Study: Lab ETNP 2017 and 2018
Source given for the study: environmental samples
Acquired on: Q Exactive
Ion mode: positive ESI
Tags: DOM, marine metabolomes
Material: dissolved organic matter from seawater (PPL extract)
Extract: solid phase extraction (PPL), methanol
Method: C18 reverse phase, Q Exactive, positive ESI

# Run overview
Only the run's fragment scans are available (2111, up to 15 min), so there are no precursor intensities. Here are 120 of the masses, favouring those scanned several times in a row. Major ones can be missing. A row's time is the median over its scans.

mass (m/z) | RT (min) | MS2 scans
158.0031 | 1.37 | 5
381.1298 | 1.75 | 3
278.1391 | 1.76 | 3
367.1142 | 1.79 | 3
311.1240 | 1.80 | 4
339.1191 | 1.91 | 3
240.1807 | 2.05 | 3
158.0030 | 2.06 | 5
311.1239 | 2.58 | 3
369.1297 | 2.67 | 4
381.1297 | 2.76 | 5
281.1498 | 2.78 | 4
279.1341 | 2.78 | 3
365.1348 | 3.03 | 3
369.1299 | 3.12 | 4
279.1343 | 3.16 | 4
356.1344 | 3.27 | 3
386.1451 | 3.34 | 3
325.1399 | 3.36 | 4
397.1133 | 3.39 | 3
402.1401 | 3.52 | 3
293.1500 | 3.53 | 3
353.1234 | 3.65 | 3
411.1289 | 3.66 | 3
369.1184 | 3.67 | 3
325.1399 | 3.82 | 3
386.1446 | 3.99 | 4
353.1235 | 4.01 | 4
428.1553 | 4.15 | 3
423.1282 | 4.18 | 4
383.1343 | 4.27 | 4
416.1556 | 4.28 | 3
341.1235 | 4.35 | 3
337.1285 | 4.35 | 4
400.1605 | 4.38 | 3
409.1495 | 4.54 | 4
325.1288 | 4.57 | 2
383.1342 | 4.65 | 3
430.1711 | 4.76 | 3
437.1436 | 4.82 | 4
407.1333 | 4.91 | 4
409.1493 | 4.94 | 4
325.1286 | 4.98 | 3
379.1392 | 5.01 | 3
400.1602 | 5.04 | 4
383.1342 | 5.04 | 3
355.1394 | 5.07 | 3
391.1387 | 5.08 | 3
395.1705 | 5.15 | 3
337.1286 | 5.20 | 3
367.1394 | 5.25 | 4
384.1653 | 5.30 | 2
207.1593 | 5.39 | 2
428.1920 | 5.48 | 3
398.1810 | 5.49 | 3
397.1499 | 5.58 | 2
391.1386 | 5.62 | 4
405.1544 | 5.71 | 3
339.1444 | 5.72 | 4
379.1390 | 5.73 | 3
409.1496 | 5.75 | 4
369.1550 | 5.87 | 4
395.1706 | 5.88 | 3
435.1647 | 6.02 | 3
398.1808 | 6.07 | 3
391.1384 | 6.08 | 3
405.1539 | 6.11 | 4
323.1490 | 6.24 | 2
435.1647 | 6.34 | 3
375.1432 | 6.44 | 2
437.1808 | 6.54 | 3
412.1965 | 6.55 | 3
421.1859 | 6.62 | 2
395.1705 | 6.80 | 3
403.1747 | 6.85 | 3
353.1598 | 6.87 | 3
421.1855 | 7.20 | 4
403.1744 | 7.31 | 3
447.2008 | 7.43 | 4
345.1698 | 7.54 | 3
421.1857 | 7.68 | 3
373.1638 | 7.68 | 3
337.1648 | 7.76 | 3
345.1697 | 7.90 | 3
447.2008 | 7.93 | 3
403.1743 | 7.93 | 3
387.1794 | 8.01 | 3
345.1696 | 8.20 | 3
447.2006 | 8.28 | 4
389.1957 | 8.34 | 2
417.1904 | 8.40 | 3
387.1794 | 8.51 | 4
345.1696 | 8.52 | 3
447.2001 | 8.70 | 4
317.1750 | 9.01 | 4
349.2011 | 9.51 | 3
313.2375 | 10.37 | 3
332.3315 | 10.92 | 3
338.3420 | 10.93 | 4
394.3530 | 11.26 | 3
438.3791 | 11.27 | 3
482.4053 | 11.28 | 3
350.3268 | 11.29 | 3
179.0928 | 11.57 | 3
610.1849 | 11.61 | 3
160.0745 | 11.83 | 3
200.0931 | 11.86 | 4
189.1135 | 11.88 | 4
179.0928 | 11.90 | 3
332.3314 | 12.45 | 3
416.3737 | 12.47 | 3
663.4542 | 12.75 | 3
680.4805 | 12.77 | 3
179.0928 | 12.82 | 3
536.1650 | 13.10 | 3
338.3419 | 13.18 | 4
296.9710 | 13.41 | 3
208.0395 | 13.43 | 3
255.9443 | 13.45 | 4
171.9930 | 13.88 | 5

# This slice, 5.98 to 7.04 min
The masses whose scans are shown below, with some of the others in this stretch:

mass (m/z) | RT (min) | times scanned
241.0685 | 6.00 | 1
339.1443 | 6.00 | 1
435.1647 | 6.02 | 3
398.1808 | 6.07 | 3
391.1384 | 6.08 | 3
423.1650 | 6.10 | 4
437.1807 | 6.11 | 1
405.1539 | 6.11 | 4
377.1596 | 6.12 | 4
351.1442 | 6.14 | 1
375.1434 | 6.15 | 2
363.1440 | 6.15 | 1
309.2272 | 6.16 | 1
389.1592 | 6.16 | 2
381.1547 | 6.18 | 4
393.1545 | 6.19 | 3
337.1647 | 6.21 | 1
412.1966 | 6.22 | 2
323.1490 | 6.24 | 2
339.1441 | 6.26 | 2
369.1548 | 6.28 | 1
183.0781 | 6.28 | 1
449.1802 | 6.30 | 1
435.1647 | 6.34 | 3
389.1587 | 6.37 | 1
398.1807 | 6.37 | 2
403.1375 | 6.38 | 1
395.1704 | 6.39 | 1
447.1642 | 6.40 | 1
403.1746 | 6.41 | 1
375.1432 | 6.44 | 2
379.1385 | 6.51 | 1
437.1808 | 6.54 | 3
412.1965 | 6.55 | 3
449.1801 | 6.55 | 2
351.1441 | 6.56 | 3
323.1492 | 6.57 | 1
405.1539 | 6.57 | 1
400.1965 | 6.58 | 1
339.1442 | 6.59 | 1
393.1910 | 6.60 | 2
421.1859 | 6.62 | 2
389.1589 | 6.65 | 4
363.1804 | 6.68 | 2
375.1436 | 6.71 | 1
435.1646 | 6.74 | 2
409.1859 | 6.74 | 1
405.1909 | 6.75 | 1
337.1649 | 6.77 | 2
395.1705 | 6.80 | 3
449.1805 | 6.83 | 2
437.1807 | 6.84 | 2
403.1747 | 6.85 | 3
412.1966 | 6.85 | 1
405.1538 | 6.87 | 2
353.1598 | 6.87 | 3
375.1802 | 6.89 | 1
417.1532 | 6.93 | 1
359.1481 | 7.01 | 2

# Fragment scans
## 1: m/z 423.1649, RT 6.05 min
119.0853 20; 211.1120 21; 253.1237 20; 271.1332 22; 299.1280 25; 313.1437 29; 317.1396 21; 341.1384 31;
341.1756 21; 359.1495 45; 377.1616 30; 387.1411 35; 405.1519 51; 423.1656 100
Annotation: Ion C21H27O9+, likely [M+H]+ of C21H26O9; structure open. (p = 0.94).
Peaks: 423.1656 C21H27O9+ precursor | 359.1495 C20H23O6+ loss of CH2O2 + H2O | 341.1384 C20H21O5+ | 317.1396 C18H21O5+ loss of C3H6O4 | 313.1437 C19H21O4+ loss of C2H6O5 | 299.1280 C18H19O4+ loss of C3H8O5 | 271.1332 C17H19O3+ loss of C4H8O6 | 211.1120 C15H15O+ | 119.0853 C9H11+

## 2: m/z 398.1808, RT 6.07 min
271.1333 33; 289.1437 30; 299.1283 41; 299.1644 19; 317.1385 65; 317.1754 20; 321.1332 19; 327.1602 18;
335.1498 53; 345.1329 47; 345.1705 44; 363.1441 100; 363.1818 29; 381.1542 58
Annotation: Ion C19H28NO8+, likely [M+NH4]+ of C19H24O8; structure open. (p = 0.98).
Peaks: 381.1542 C19H25O8+ loss of NH3 | 363.1441 C19H23O7+ loss of H2O + NH3 | 345.1329 C19H21O6+ loss of 2 H2O + NH3 | 335.1498 C18H23O6+ loss of CH5NO2 | 321.1332 C17H21O6+ loss of C2H7NO2 | 317.1385 C18H21O5+ | 299.1283 C18H19O4+ | 289.1437 C17H21O4+ loss of C2H7NO4 | 271.1333 C17H19O3+

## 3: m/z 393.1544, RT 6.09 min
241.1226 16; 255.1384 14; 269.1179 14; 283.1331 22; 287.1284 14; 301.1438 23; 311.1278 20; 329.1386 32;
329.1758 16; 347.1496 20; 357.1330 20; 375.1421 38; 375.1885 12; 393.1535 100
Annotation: Ion formula C20H25O8+; adduct and structure open. (p = 1.00).
Peaks: 393.1535 C20H25O8+ precursor | 357.1330 C20H21O6+ loss of 2 H2O | 347.1496 C19H23O6+ loss of CH2O2 | 329.1386 C19H21O5+ loss of CH2O2 + H2O | 311.1278 C19H19O4+ | 301.1438 C18H21O4+ loss of C2H4O4 | 287.1284 C17H19O4+ loss of C3H6O4 | 283.1331 C18H19O3+ loss of C2H6O5 | 269.1179 C17H17O3+ loss of C3H8O5 | 255.1384 C17H19O2+ loss of C3H6O6 | 241.1226 C16H17O2+ loss of C4H8O6

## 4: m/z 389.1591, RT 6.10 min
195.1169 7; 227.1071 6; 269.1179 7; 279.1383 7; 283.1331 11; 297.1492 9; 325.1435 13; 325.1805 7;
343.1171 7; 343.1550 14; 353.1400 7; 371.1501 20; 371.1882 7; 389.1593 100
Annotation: Ion formula probably C21H25O7+. Possibly formed in the source. (p = 0.72).
Peaks: 389.1593 C21H25O7+ precursor | 371.1501 C21H23O6+ loss of H2O | 343.1550 C20H23O5+ loss of CH2O2 | 343.1171 C19H19O6+ loss of C2H6O | 325.1435 C20H21O4+ loss of CH2O2 + H2O | 297.1492 C19H21O3+ loss of C2H4O4 | 283.1331 C18H19O3+ loss of C3H6O4 | 279.1383 C19H19O2+ loss of C2H6O5 | 269.1179 C17H17O3+ loss of C4H8O4 | 227.1071 C15H15O2+ loss of C6H10O5 | 195.1169 C15H15+ loss of C6H10O7

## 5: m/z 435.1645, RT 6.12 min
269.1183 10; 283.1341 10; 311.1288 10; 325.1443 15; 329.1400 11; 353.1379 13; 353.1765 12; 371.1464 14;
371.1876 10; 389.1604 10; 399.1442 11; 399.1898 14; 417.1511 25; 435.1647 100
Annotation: Ion formula probably C22H27O9+. (p = 0.75).
Peaks: 435.1647 C22H27O9+ precursor | 399.1442 C22H23O7+ loss of 2 H2O | 389.1604 C21H25O7+ loss of CH2O2 | 353.1379 C21H21O5+ | 325.1443 C20H21O4+ loss of C2H6O5 | 311.1288 C19H19O4+ loss of C3H8O5 | 283.1341 C18H19O3+ loss of C4H8O6 | 269.1183 C17H17O3+ loss of C5H10O6

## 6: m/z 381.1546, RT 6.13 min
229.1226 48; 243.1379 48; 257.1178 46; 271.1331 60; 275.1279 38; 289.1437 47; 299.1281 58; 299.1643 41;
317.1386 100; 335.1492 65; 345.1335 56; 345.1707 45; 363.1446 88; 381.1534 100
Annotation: Ion formula C19H25O8+; adduct and structure open. (p = 1.00).
Peaks: 381.1534 C19H25O8+ precursor | 363.1446 C19H23O7+ loss of H2O | 345.1335 C19H21O6+ loss of 2 H2O | 335.1492 C18H23O6+ loss of CH2O2 | 317.1386 C18H21O5+ loss of CH2O2 + H2O | 299.1281 C18H19O4+ | 289.1437 C17H21O4+ loss of C2H4O4 | 275.1279 C16H19O4+ loss of C3H6O4 | 271.1331 C17H19O3+ loss of C2H6O5 | 257.1178 C16H17O3+ loss of C3H8O5 | 243.1379 C16H19O2+ loss of C3H6O6 | 229.1226 C15H17O2+ loss of C4H8O6

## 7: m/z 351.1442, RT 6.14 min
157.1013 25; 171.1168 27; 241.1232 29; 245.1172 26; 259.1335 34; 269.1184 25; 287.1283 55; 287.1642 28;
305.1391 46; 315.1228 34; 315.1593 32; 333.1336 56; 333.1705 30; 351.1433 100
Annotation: Ion C18H23O7+, likely [M+H]+ of C18H22O7; structure open. (p = 0.88).
Peaks: 351.1433 C18H23O7+ precursor | 333.1336 C18H21O6+ loss of H2O | 315.1228 C18H19O5+ loss of 2 H2O | 305.1391 C17H21O5+ loss of CH2O2 | 287.1283 C17H19O4+ loss of CH2O2 + H2O | 269.1184 C17H17O3+ | 259.1335 C16H19O3+ loss of C2H4O4 | 245.1172 C15H17O3+ loss of C3H6O4 | 241.1232 C16H17O2+ loss of C2H6O5 | 171.1168 C13H15+ loss of C5H8O7 | 157.1013 C12H13+ loss of C6H10O7

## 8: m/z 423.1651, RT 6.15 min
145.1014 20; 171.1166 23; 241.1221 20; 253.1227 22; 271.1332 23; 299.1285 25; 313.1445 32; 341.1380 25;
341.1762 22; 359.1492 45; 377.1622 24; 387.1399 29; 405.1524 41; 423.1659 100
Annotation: Ion C21H27O9+, likely [M+H]+ of C21H26O9; structure open. (p = 0.92). Class: Prenol lipids.
Peaks: 423.1659 C21H27O9+ precursor | 359.1492 C20H23O6+ loss of CH2O2 + H2O | 341.1380 C20H21O5+ | 313.1445 C19H21O4+ loss of C2H6O5 | 299.1285 C18H19O4+ loss of C3H8O5 | 271.1332 C17H19O3+ loss of C4H8O6 | 253.1227 C17H17O2+ loss of C4H10O7 | 241.1221 C16H17O2+ loss of C5H10O7 | 171.1166 C13H15+ | 145.1014 C11H13+

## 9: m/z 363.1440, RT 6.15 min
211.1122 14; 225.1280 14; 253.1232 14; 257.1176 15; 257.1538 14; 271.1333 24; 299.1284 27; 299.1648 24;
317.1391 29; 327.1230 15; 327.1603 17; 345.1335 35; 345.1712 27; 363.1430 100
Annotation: Ion formula C19H23O7+; adduct and structure open. (p = 0.99).
Peaks: 363.1430 C19H23O7+ precursor | 345.1335 C19H21O6+ loss of H2O | 327.1230 C19H19O5+ loss of 2 H2O | 317.1391 C18H21O5+ loss of CH2O2 | 299.1284 C18H19O4+ loss of CH2O2 + H2O | 271.1333 C17H19O3+ loss of C2H4O4 | 257.1538 C17H21O2+ loss of C2H2O5 | 257.1176 C16H17O3+ loss of C3H6O4 | 253.1232 C17H17O2+ loss of C2H6O5 | 225.1280 C16H17O+ loss of C3H6O6 | 211.1122 C15H15O+ loss of C4H8O6

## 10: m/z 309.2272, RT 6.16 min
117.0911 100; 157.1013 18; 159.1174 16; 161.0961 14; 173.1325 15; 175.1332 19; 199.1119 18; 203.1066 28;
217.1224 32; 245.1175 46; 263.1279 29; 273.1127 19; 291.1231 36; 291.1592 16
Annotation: Ion C15H33O6+, likely [M+H]+ of C15H32O6; structure open. Much of the strong signal is not assigned to this ion.

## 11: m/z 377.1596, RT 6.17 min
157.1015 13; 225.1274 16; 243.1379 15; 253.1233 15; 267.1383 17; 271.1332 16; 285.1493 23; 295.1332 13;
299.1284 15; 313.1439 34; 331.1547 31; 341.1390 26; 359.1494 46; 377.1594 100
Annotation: Ion formula C20H25O7+; adduct and structure open. (p = 1.00).
Peaks: 377.1594 C20H25O7+ precursor | 359.1494 C20H23O6+ loss of H2O | 341.1390 C20H21O5+ loss of 2 H2O | 331.1547 C19H23O5+ loss of CH2O2 | 313.1439 C19H21O4+ loss of CH2O2 + H2O | 299.1284 C18H19O4+ loss of C2H6O3 | 295.1332 C19H19O3+ | 285.1493 C18H21O3+ loss of C2H4O4 | 271.1332 C17H19O3+ loss of C3H6O4 | 267.1383 C18H19O2+ loss of C2H6O5 | 253.1233 C17H17O2+ loss of C3H8O5 | 243.1379 C16H19O2+ loss of C4H6O5 | 225.1274 C16H17O+ loss of C4H8O6 | 157.1015 C12H13+

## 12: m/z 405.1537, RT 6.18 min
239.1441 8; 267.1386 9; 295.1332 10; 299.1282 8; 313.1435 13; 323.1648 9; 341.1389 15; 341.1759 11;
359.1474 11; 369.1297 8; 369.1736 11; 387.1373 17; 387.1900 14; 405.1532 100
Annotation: Probably not a sample metabolite as such: calcium adduct ion, CaC15H29N2O8+. (p = 0.69)

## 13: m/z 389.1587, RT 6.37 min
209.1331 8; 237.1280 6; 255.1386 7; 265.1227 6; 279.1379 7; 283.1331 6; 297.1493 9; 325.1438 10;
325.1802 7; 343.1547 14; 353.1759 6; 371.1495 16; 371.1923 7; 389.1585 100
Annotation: Ion formula probably C21H25O7+. This ion alone may not settle the call. (p = 0.62).
Peaks: 389.1585 C21H25O7+ precursor | 371.1495 C21H23O6+ loss of H2O | 343.1547 C20H23O5+ loss of CH2O2 | 325.1438 C20H21O4+ loss of CH2O2 + H2O | 297.1493 C19H21O3+ loss of C2H4O4 | 283.1331 C18H19O3+ loss of C3H6O4 | 279.1379 C19H19O2+ loss of C2H6O5 | 265.1227 C18H17O2+ loss of C3H8O5 | 255.1386 C17H19O2+ loss of C4H6O5 | 237.1280 C17H17O+ loss of C4H8O6 | 209.1331 C16H17+ loss of C5H8O7

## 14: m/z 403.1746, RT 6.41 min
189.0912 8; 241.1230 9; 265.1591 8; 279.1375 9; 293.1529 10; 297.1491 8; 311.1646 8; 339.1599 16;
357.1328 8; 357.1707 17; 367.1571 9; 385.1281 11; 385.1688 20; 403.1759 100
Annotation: Ion formula C22H27O7+; adduct and structure open. A better scan would help confirm this. (p = 0.94).
Peaks: 403.1759 C22H27O7+ precursor | 357.1707 C21H25O5+ loss of CH2O2 | 357.1328 C20H21O6+ loss of C2H6O | 339.1599 C21H23O4+ loss of CH2O2 + H2O | 311.1646 C20H23O3+ loss of C2H4O4 | 297.1491 C19H21O3+ loss of C3H6O4 | 293.1529 C20H21O2+ loss of C2H6O5 | 279.1375 C19H19O2+ loss of C3H8O5 | 265.1591 C19H21O+ loss of C3H6O6 | 241.1230 C16H17O2+ loss of C6H10O5 | 189.0912 C12H13O2+

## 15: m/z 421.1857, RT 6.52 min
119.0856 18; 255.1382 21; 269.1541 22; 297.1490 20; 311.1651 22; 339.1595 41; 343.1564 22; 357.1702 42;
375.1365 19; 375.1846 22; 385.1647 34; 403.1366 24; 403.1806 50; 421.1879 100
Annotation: Ion C22H29O8+, likely [M+H]+ of C22H28O8; structure open. (p = 0.90).
Peaks: 421.1879 C22H29O8+ precursor | 385.1647 C22H25O6+ loss of 2 H2O | 357.1702 C21H25O5+ loss of CH2O2 + H2O | 339.1595 C21H23O4+ | 311.1651 C20H23O3+ loss of C2H6O5 | 297.1490 C19H21O3+ loss of C3H8O5 | 269.1541 C18H21O2+ loss of C4H8O6 | 255.1382 C17H19O2+ loss of C5H10O6 | 119.0856 C9H11+

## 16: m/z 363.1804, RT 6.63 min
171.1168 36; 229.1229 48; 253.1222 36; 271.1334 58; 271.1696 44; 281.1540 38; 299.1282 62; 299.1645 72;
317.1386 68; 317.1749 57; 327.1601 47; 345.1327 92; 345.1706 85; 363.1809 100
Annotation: Ion C20H27O6+, likely [M+H]+ of C20H26O6; structure open. (p = 0.91).
Peaks: 363.1809 C20H27O6+ precursor | 345.1706 C20H25O5+ loss of H2O | 327.1601 C20H23O4+ loss of 2 H2O | 317.1749 C19H25O4+ loss of CH2O2 | 317.1386 C18H21O5+ loss of C2H6O | 299.1645 C19H23O3+ loss of CH2O2 + H2O | 299.1282 C18H19O4+ | 281.1540 C19H21O2+ | 271.1696 C18H23O2+ loss of C2H4O4 | 271.1334 C17H19O3+ loss of C3H8O3 | 253.1222 C17H17O2+ | 229.1229 C15H17O2+ loss of C5H10O4 | 171.1168 C13H15+ loss of C7H12O6

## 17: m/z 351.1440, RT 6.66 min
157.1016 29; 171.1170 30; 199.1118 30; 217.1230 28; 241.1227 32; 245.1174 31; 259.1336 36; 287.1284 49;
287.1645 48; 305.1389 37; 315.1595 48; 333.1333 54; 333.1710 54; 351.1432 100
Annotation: Ion C18H23O7+, likely [M+H]+ of C18H22O7; structure open. (p = 0.87).
Peaks: 351.1432 C18H23O7+ precursor | 333.1333 C18H21O6+ loss of H2O | 305.1389 C17H21O5+ loss of CH2O2 | 287.1284 C17H19O4+ loss of CH2O2 + H2O | 259.1336 C16H19O3+ loss of C2H4O4 | 245.1174 C15H17O3+ loss of C3H6O4 | 241.1227 C16H17O2+ loss of C2H6O5 | 217.1230 C14H17O2+ loss of C4H6O5 | 199.1118 C14H15O+ loss of C4H8O6 | 171.1170 C13H15+ loss of C5H8O7 | 157.1016 C12H13+ loss of C6H10O7

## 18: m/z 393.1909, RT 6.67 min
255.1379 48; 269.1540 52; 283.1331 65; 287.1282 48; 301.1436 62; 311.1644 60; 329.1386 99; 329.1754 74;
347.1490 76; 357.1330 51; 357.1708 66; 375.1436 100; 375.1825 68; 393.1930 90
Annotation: Ion C21H29O7+, likely [M+H]+ of C21H28O7; structure open. (p = 0.89).
Peaks: 393.1930 C21H29O7+ precursor | 357.1708 C21H25O5+ loss of 2 H2O | 347.1490 C19H23O6+ loss of C2H6O | 329.1754 C20H25O4+ loss of CH2O2 + H2O | 329.1386 C19H21O5+ | 311.1644 C20H23O3+ | 301.1436 C18H21O4+ loss of C3H8O3 | 287.1282 C17H19O4+ loss of C4H10O3 | 283.1331 C18H19O3+ | 269.1540 C18H21O2+ loss of C3H8O5 | 255.1379 C17H19O2+ loss of C4H10O5

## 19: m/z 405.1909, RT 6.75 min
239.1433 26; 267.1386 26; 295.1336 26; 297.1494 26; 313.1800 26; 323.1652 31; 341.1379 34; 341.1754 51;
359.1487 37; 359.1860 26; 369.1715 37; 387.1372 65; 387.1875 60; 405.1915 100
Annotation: Ion C22H29O7+, likely [M+H]+ of C22H28O7; structure open. (p = 0.82).
Peaks: 405.1915 C22H29O7+ precursor | 359.1860 C21H27O5+ loss of CH2O2 | 359.1487 C20H23O6+ loss of C2H6O | 341.1754 C21H25O4+ loss of CH2O2 + H2O | 341.1379 C20H21O5+ | 323.1652 C21H23O3+ | 313.1800 C20H25O3+ loss of C2H4O4 | 297.1494 C19H21O3+ loss of C3H8O4 | 295.1336 C19H19O3+ | 267.1386 C18H19O2+ loss of C4H10O5 | 239.1433 C17H19O+ loss of C5H10O6

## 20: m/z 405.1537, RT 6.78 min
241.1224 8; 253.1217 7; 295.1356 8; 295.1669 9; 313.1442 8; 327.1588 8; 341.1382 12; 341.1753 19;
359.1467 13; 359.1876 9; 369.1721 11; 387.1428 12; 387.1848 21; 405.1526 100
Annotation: Ion formula C21H25O8+; adduct and structure open. Possibly formed in the source. (p = 0.94).
Peaks: 405.1526 C21H25O8+ precursor | 341.1382 C20H21O5+ loss of CH2O2 + H2O | 327.1588 C20H23O4+ loss of CH2O4 | 313.1442 C19H21O4+ loss of C2H4O4 | 253.1217 C17H17O2+ loss of C4H8O6 | 241.1224 C16H17O2+ loss of C5H8O6

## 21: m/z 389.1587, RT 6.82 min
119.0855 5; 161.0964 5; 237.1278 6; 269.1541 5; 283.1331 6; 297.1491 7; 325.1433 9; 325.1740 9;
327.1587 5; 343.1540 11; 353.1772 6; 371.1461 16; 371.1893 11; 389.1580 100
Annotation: Ion formula probably C19H26NaO7+. (p = 0.74).
Peaks: 389.1580 C19H26NaO7+ precursor | 371.1461 C19H24NaO6+ loss of H2O | 297.1491 C19H21O3+ | 283.1331 C18H19O3+ | 269.1541 C18H21O2+ | 237.1278 C17H17O+ | 161.0964 C11H13O+ | 119.0855 C9H11+

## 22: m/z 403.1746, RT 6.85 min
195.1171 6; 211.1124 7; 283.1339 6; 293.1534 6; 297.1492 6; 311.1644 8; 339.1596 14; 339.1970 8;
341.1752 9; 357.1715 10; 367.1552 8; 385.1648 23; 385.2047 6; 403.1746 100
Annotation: Ion formula probably C22H27O7+. A better scan would help confirm this. (p = 0.76).
Peaks: 403.1746 C22H27O7+ precursor | 385.1648 C22H25O6+ loss of H2O | 367.1552 C22H23O5+ loss of 2 H2O | 341.1752 C21H25O4+ loss of CH2O3 | 339.1596 C21H23O4+ loss of CH2O2 + H2O | 311.1644 C20H23O3+ loss of C2H4O4 | 297.1492 C19H21O3+ loss of C3H6O4 | 293.1534 C20H21O2+ loss of C2H6O5 | 283.1339 C18H19O3+ loss of C4H8O4 | 211.1124 C15H15O+ loss of C7H12O6 | 195.1171 C15H15+

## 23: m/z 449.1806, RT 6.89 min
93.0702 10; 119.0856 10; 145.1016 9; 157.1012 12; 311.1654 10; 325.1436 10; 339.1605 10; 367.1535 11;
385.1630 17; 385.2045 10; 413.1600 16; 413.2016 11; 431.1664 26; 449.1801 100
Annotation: Ion formula probably C23H29O9+. (p = 0.84).
Peaks: 449.1801 C23H29O9+ precursor | 413.1600 C23H25O7+ loss of 2 H2O | 367.1535 C22H23O5+ | 339.1605 C21H23O4+ loss of C2H6O5 | 325.1436 C20H21O4+ loss of C3H8O5 | 311.1654 C20H23O3+ loss of C3H6O6 | 157.1012 C12H13+ | 145.1016 C11H13+ | 119.0856 C9H11+ | 93.0702 C7H9+

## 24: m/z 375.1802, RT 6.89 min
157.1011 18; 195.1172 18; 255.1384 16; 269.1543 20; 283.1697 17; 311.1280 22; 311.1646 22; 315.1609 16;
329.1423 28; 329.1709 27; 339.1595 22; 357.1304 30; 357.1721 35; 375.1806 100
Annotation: Ion formula C21H27O6+; adduct and structure open. (p = 1.00).
Peaks: 375.1806 C21H27O6+ precursor | 339.1595 C21H23O4+ loss of 2 H2O | 311.1646 C20H23O3+ loss of CH2O2 + H2O | 311.1280 C19H19O4+ | 283.1697 C19H23O2+ loss of C2H4O4 | 269.1543 C18H21O2+ loss of C3H6O4 | 255.1384 C17H19O2+ loss of C4H8O4 | 195.1172 C15H15+ loss of C6H12O6 | 157.1011 C12H13+

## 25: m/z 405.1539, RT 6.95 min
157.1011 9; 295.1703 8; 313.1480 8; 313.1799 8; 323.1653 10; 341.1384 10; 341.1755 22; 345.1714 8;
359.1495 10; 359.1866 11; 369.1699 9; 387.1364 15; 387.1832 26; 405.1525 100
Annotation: Neutral losses: CH2O2 to 359.1495, CH2O2 + H2O to 341.1384. By mass alone: 157.1011 C12H13+.

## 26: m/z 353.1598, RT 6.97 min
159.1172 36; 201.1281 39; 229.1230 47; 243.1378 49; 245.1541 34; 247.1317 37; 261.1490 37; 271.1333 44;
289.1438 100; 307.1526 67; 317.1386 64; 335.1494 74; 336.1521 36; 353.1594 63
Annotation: Ion C18H25O7+, likely [M+H]+ of C18H24O7; structure open. (p = 0.88).
Peaks: 353.1594 C18H25O7+ precursor | 335.1494 C18H23O6+ loss of H2O | 317.1386 C18H21O5+ loss of 2 H2O | 289.1438 C17H21O4+ loss of CH2O2 + H2O | 271.1333 C17H19O3+ | 261.1490 C16H21O3+ loss of C2H4O4 | 245.1541 C16H21O2+ loss of C2H4O5 | 243.1378 C16H19O2+ loss of C2H6O5 | 229.1230 C15H17O2+ loss of C3H8O5 | 201.1281 C14H17O+ loss of C4H8O6 | 159.1172 C12H15+ loss of C6H10O7

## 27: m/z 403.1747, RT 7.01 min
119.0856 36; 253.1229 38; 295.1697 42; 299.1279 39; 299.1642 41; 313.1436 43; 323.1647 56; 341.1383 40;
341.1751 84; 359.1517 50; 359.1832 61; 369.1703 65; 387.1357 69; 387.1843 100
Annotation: Reads as metal adduct ion. (p = 0.76)

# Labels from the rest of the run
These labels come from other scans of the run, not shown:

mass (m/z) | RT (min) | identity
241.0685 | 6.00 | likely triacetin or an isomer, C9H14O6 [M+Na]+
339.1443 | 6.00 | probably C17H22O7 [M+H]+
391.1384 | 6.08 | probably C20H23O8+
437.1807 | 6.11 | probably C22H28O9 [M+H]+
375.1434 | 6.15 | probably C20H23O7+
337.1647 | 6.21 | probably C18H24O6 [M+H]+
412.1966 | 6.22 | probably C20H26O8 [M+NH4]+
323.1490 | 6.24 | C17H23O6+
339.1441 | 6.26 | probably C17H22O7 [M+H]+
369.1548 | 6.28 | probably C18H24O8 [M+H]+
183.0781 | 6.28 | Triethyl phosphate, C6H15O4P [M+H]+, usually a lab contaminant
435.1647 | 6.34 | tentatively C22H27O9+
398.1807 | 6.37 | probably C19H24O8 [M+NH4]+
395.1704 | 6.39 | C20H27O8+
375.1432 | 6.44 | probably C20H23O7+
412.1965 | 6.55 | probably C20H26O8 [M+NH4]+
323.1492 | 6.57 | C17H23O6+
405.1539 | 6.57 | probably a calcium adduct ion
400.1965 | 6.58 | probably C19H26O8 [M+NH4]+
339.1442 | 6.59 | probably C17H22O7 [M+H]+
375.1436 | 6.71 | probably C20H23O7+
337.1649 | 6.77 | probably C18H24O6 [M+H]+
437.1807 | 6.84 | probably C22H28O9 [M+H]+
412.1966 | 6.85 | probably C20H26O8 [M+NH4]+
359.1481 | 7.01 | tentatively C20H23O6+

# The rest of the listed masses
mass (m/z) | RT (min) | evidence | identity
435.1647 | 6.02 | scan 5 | tentatively C22H27O9+
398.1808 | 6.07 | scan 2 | probably C19H24O8 [M+NH4]+
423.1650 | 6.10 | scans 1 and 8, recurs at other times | probably C21H26O9 [M+H]+ (perhaps background, or a peak's tail)
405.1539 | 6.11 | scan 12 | probably a calcium adduct ion
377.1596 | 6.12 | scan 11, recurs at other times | C20H25O7+ (perhaps background, or a peak's tail)
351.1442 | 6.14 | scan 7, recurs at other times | probably C18H22O7 [M+H]+ (perhaps background, or a peak's tail)
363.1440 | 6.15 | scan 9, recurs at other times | C19H23O7+ (perhaps background, or a peak's tail)
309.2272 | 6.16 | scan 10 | probably C15H32O6 [M+H]+ (the spectrum may be mixed)
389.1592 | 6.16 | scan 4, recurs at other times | tentatively C21H25O7+ (perhaps background, or a peak's tail)
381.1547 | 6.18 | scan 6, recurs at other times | C19H25O8+ (perhaps background, or a peak's tail)
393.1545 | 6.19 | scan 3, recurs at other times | C20H25O8+ (perhaps background, or a peak's tail)
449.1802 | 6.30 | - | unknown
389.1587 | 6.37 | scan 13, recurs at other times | tentatively C21H25O7+ (perhaps background, or a peak's tail)
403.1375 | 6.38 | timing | probably [M+Na]+ of the molecule that gives 398.1807 (C19H24O8)
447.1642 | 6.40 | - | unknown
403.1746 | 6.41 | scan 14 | probably C22H27O7+
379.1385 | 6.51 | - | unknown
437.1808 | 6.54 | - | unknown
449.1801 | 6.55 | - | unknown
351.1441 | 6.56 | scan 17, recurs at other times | probably C18H22O7 [M+H]+ (perhaps background, or a peak's tail)
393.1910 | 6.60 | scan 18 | probably C21H28O7 [M+H]+
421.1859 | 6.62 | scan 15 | probably C22H28O8 [M+H]+
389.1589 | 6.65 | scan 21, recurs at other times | tentatively C19H26NaO7+ (perhaps background, or a peak's tail)
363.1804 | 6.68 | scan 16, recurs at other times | probably C20H26O6 [M+H]+ (perhaps background, or a peak's tail)
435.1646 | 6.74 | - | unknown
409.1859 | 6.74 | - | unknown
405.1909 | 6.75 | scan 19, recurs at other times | probably C22H28O7 [M+H]+ (perhaps background, or a peak's tail)
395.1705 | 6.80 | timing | probably [M+H]+ of the molecule that gives 412.1966 (C20H26O8)
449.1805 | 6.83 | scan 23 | tentatively C23H29O9+
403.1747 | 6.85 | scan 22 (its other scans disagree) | tentatively C22H27O7+
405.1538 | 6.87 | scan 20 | probably C21H25O8+
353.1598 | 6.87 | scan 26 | probably C18H24O7 [M+H]+
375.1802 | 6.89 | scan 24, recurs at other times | C21H27O6+ (perhaps background, or a peak's tail)
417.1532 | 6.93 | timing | probably [M+Na]+ of the molecule that gives 412.1966 (C20H26O8)

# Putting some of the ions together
- At 6.37 min, 2 masses probably come from one molecule, C19H24O8: 398.1807 [M+NH4]+ and 403.1375 [M+Na]+.
- At 6.85 min, 3 masses probably come from one molecule, C20H26O8: 412.1966 [M+NH4]+, 395.1705 [M+H]+ and 417.1532 [M+Na]+.